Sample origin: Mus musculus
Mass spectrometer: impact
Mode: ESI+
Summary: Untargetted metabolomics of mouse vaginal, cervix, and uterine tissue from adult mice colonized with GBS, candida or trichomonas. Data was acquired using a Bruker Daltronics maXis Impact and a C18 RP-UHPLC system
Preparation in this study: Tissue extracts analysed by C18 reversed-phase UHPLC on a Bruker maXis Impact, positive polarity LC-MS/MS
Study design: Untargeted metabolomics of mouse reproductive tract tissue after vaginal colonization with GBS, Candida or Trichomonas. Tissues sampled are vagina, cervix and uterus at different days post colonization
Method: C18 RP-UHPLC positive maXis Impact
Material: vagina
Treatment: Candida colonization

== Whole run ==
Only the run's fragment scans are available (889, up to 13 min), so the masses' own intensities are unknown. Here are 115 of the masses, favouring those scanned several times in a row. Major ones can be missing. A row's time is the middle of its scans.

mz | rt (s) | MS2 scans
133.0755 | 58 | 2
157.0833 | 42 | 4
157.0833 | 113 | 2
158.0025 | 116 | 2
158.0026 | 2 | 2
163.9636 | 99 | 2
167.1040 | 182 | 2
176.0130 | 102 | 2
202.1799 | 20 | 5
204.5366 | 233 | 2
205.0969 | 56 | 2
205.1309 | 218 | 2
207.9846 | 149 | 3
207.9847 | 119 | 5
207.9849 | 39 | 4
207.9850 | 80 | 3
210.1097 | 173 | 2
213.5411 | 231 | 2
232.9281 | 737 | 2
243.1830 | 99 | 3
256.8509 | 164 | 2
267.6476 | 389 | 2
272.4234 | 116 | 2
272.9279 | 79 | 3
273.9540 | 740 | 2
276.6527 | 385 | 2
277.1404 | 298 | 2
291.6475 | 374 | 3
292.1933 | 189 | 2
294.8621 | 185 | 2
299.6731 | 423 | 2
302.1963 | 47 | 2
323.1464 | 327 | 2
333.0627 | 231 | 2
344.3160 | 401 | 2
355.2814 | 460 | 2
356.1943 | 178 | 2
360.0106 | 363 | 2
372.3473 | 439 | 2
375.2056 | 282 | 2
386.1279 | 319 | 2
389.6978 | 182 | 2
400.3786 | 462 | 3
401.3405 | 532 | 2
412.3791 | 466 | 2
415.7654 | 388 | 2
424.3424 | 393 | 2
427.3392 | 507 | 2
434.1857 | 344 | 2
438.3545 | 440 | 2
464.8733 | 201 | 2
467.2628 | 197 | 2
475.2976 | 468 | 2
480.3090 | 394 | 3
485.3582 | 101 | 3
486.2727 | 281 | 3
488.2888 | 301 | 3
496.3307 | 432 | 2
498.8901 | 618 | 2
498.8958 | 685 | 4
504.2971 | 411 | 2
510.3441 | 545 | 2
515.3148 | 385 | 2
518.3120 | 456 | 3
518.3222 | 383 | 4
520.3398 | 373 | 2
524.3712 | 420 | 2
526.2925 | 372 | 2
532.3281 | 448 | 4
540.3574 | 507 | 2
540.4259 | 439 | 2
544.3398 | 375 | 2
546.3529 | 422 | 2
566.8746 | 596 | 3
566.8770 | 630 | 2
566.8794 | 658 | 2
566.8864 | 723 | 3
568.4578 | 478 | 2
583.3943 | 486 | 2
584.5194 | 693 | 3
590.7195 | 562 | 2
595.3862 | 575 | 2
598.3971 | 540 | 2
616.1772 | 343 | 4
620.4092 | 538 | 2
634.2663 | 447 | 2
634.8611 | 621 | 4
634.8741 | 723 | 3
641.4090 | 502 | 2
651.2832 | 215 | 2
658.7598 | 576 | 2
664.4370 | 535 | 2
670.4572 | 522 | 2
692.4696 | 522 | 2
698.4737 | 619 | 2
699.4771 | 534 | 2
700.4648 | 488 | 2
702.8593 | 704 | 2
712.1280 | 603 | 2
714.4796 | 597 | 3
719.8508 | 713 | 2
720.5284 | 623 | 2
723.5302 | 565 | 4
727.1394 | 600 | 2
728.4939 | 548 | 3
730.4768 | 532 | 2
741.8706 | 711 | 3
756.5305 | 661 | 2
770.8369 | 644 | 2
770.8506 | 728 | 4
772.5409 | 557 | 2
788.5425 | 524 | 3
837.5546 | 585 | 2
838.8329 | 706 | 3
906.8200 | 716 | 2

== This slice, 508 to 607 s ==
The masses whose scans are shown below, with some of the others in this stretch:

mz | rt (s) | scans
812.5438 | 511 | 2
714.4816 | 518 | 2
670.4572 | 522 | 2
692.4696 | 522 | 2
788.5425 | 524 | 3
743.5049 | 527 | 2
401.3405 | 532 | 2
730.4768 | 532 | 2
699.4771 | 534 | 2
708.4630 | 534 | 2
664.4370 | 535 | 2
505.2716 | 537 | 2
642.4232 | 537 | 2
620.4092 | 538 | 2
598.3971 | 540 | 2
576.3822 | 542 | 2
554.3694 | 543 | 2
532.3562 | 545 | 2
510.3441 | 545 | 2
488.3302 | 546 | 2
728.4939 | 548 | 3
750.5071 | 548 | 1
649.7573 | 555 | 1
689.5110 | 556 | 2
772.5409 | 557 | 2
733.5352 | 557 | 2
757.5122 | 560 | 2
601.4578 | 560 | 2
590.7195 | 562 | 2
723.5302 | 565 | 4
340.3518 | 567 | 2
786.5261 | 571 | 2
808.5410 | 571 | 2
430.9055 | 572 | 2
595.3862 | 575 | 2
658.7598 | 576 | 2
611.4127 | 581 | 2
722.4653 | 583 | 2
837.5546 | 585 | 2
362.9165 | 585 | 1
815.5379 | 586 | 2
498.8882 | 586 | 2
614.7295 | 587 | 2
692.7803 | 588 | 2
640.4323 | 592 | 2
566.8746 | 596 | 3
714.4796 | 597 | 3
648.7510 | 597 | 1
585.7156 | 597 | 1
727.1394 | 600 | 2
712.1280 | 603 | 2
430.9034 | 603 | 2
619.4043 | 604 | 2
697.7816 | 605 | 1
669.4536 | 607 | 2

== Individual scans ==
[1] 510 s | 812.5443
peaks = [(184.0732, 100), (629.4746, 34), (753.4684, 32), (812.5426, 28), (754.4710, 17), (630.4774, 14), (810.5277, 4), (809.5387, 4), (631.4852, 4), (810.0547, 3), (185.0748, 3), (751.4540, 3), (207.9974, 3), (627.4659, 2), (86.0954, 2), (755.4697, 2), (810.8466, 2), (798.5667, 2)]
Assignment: Best ion formula, uncertain: C42H80NNaO10P+. Estimated probability 0.62. Class: Glycerophospholipids.
Annotated peaks: 812.5426: C42H80NNaO10P+ (precursor) | 754.4710: C39H72NaO10P+• | 753.4684: C39H71NaO10P+ (loss of C3H9N)

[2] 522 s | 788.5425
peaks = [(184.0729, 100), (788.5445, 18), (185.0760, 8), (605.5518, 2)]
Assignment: Likely the lipid PS 36:2 (C42H78NO10P, [M+H]+). Estimated probability 0.84.
Annotated peaks: 788.5445: C42H79NO10P+ (precursor) | 184.0729: C5H15NO4P+

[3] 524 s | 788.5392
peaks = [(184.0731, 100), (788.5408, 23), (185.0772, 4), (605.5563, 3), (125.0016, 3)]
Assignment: Likely the lipid PS 36:2 (C42H78NO10P, [M+H]+). Estimated probability 0.85.
Annotated peaks: 788.5408: C42H79NO10P+ (precursor) | 184.0731: C5H15NO4P+

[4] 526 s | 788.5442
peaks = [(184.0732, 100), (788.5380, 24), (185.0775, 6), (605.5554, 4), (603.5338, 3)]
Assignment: Likely the lipid PS 36:2 (C42H78NO10P, [M+H]+). Estimated probability 0.84.
Annotated peaks: 788.5380: C42H79NO10P+ (precursor) | 184.0732: C5H15NO4P+

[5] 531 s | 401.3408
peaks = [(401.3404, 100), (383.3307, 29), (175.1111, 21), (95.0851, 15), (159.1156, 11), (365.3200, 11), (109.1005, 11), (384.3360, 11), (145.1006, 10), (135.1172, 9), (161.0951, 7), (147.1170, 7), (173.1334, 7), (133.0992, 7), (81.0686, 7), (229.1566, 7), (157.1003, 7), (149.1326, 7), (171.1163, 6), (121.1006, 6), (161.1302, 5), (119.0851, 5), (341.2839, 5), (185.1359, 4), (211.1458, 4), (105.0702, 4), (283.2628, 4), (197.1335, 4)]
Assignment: Likely formula C27H44O2 ([M+H]+, ion C27H45O2+). Estimated probability 0.94. Class: Steroids and steroid derivatives.
Annotated peaks: 401.3404: C27H45O2+ (precursor) | 383.3307: C27H43O+ (loss of H2O) | 365.3200: C27H41+ (loss of 2 H2O) | 341.2839: C24H37O+ (loss of C3H8O) | 283.2628: C18H35O2+ (loss of C9H10) | 175.1111: C12H15O+ | 171.1163: C13H15+ | 161.0951: C11H13O+ | 159.1156: C12H15+ | 157.1003: C12H13+ | 149.1326: C11H17+ | 147.1170: C11H15+ | 145.1006: C11H13+ | 135.1172: C10H15+ | 121.1006: C9H13+ | 119.0851: C9H11+ | 109.1005: C8H13+ | 105.0702: C8H9+ | 95.0851: C7H11+

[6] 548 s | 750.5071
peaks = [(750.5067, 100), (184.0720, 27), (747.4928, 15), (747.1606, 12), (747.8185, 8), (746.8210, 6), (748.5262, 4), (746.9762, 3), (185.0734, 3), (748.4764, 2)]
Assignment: phosphatidylcholine; PC 34:6; C42H72NO8P; [M+H]+.
Annotated peaks: 750.5067: C42H73NO8P+ (precursor) | 184.0720: C5H15NO4P+

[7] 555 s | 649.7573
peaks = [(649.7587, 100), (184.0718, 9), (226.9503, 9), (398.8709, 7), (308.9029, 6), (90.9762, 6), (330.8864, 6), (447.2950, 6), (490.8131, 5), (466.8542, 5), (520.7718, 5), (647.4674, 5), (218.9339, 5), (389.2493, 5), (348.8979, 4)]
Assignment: Reads as inorganic or metal-containing ion. Estimated probability 0.65.

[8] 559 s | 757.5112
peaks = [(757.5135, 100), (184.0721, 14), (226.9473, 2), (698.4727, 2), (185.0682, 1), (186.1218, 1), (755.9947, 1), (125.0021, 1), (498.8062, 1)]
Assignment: Tentatively the lipid PS O-34:5 (C40H70NO9P, [M+NH4]+). A better scan would help confirm this. Estimated probability 0.62.
Annotated peaks: 757.5135: C40H74N2O9P+ (precursor) | 698.4727: C38H69NO8P+ (loss of C2H5NO) | 185.0682: C4H14N2O4P+ | 184.0721: C5H15NO4P+

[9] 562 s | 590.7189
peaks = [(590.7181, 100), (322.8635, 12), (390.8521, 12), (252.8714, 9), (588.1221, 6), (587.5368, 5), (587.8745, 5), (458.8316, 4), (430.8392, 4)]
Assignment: Reads as inorganic or metal-containing ion. Estimated probability 0.80.

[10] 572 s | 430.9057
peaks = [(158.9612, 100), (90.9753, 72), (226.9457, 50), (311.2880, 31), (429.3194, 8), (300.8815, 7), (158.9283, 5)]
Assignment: Reads as inorganic or metal-containing ion. Estimated probability 0.80.

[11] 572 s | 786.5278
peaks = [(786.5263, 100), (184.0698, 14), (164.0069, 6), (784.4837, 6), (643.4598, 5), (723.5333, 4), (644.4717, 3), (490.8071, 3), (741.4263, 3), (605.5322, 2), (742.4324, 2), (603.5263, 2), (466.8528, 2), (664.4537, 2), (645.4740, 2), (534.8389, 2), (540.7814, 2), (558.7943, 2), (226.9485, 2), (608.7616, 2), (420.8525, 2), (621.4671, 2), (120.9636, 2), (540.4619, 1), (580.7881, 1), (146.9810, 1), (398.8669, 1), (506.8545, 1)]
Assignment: Best ion formula, uncertain: C42H77NO10P+. A better scan would help confirm this.

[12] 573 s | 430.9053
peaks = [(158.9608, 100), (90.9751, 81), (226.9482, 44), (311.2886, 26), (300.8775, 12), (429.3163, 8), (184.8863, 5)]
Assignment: Reads as inorganic or metal-containing ion. Estimated probability 0.80.

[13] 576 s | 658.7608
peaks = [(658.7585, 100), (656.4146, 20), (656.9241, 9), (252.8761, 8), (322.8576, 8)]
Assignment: Reads as inorganic or metal-containing ion. Estimated probability 0.65.

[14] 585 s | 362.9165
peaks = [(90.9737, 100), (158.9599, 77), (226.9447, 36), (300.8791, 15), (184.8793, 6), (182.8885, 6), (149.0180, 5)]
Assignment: Reads as inorganic or metal-containing ion. Estimated probability 0.80.

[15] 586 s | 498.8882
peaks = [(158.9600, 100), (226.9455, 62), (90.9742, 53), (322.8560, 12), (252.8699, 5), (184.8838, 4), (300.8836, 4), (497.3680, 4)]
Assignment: Reads as inorganic or metal-containing ion. Estimated probability 0.80.

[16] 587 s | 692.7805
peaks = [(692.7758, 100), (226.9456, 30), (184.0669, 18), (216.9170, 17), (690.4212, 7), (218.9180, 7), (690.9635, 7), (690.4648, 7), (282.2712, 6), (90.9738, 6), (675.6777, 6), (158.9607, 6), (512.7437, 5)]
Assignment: Reads as inorganic or metal-containing ion. Estimated probability 0.80.

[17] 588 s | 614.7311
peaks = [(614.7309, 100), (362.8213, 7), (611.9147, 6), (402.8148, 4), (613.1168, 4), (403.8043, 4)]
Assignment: Reads as inorganic or metal-containing ion. Estimated probability 0.65.

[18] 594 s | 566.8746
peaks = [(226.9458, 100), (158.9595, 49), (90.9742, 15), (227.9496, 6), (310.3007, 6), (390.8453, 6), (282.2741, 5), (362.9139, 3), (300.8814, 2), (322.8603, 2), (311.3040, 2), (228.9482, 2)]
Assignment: Reads as inorganic or metal-containing ion. Estimated probability 0.80.

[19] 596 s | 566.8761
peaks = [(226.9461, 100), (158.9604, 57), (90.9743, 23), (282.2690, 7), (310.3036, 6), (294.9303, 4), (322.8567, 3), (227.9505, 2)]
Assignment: Reads as inorganic or metal-containing ion. Estimated probability 0.80.

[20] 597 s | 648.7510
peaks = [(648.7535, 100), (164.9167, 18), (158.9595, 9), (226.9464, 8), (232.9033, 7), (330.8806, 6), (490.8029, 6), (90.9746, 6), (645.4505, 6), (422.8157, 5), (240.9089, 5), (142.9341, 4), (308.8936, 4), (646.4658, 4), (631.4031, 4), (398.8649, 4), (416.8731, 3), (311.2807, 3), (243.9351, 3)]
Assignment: Reads as inorganic or metal-containing ion. Estimated probability 0.65.

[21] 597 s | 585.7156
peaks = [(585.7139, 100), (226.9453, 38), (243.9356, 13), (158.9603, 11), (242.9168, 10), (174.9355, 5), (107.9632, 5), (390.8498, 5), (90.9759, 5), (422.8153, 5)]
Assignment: Reads as inorganic or metal-containing ion. Estimated probability 0.80.

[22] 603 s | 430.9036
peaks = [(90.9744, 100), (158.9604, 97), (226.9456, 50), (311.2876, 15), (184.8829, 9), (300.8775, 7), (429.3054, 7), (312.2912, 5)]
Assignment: Reads as inorganic or metal-containing ion. A better scan would help confirm this. Estimated probability 0.75.

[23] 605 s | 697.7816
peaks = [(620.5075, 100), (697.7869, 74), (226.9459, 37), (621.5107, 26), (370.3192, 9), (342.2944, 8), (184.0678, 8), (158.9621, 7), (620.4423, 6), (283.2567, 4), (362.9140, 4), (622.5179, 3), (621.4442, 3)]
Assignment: Reads as inorganic or metal-containing ion. Estimated probability 0.80.

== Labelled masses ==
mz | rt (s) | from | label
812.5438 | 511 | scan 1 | tentatively C42H80NNaO10P+
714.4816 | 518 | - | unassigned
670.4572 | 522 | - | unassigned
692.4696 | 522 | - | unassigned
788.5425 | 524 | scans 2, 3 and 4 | likely PS 36:2, C42H78NO10P [M+H]+
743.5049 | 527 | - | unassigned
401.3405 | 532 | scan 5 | probably C27H44O2 [M+H]+
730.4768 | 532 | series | probably an ethoxylated polymer, one of a series 44.026 Da apart in neutral mass
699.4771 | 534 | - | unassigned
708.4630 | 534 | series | probably an ethoxylated polymer, one of a series 44.026 Da apart in neutral mass
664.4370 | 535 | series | probably an ethoxylated polymer, one of a series 44.026 Da apart in neutral mass
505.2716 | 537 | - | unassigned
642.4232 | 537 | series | probably an ethoxylated polymer, one of a series 44.026 Da apart in neutral mass
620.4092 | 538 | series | probably an ethoxylated polymer, one of a series 44.026 Da apart in neutral mass
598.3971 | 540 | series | probably an ethoxylated polymer, one of a series 44.026 Da apart in neutral mass
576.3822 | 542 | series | probably an ethoxylated polymer, one of a series 44.026 Da apart in neutral mass
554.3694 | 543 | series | probably an ethoxylated polymer, one of a series 44.026 Da apart in neutral mass
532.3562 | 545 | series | probably an ethoxylated polymer, one of a series 44.026 Da apart in neutral mass
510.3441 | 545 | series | probably an ethoxylated polymer, one of a series 44.026 Da apart in neutral mass
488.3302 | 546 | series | probably an ethoxylated polymer, one of a series 44.026 Da apart in neutral mass
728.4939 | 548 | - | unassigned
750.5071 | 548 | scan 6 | PC 34:6, C42H72NO8P [M+H]+
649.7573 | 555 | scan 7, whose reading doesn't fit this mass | unassigned
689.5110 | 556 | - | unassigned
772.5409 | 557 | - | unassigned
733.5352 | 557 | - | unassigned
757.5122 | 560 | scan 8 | tentatively PS O-34:5, C40H70NO9P [M+NH4]+
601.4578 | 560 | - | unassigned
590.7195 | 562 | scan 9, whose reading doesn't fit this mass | unassigned
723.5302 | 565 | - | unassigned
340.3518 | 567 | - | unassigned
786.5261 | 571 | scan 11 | tentatively C42H77NO10P+
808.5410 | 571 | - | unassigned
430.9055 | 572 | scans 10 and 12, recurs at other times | probably an inorganic or metal-containing ion (perhaps background, or a peak's tail)
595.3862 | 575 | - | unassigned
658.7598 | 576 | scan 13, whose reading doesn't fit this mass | unassigned
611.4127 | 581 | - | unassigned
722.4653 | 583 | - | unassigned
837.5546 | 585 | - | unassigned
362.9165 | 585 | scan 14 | probably an inorganic or metal-containing ion
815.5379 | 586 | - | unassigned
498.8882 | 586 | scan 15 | probably an inorganic or metal-containing ion
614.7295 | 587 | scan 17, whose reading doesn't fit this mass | unassigned
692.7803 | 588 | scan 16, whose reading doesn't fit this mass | unassigned
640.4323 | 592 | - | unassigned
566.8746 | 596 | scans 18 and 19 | probably an inorganic or metal-containing ion
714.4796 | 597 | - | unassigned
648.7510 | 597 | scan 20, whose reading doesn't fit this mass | unassigned
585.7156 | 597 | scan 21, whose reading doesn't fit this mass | unassigned
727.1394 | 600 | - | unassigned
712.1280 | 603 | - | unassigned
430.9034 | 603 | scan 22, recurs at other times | probably an inorganic or metal-containing ion (perhaps background, or a peak's tail)
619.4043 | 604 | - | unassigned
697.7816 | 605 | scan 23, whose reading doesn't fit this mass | unassigned
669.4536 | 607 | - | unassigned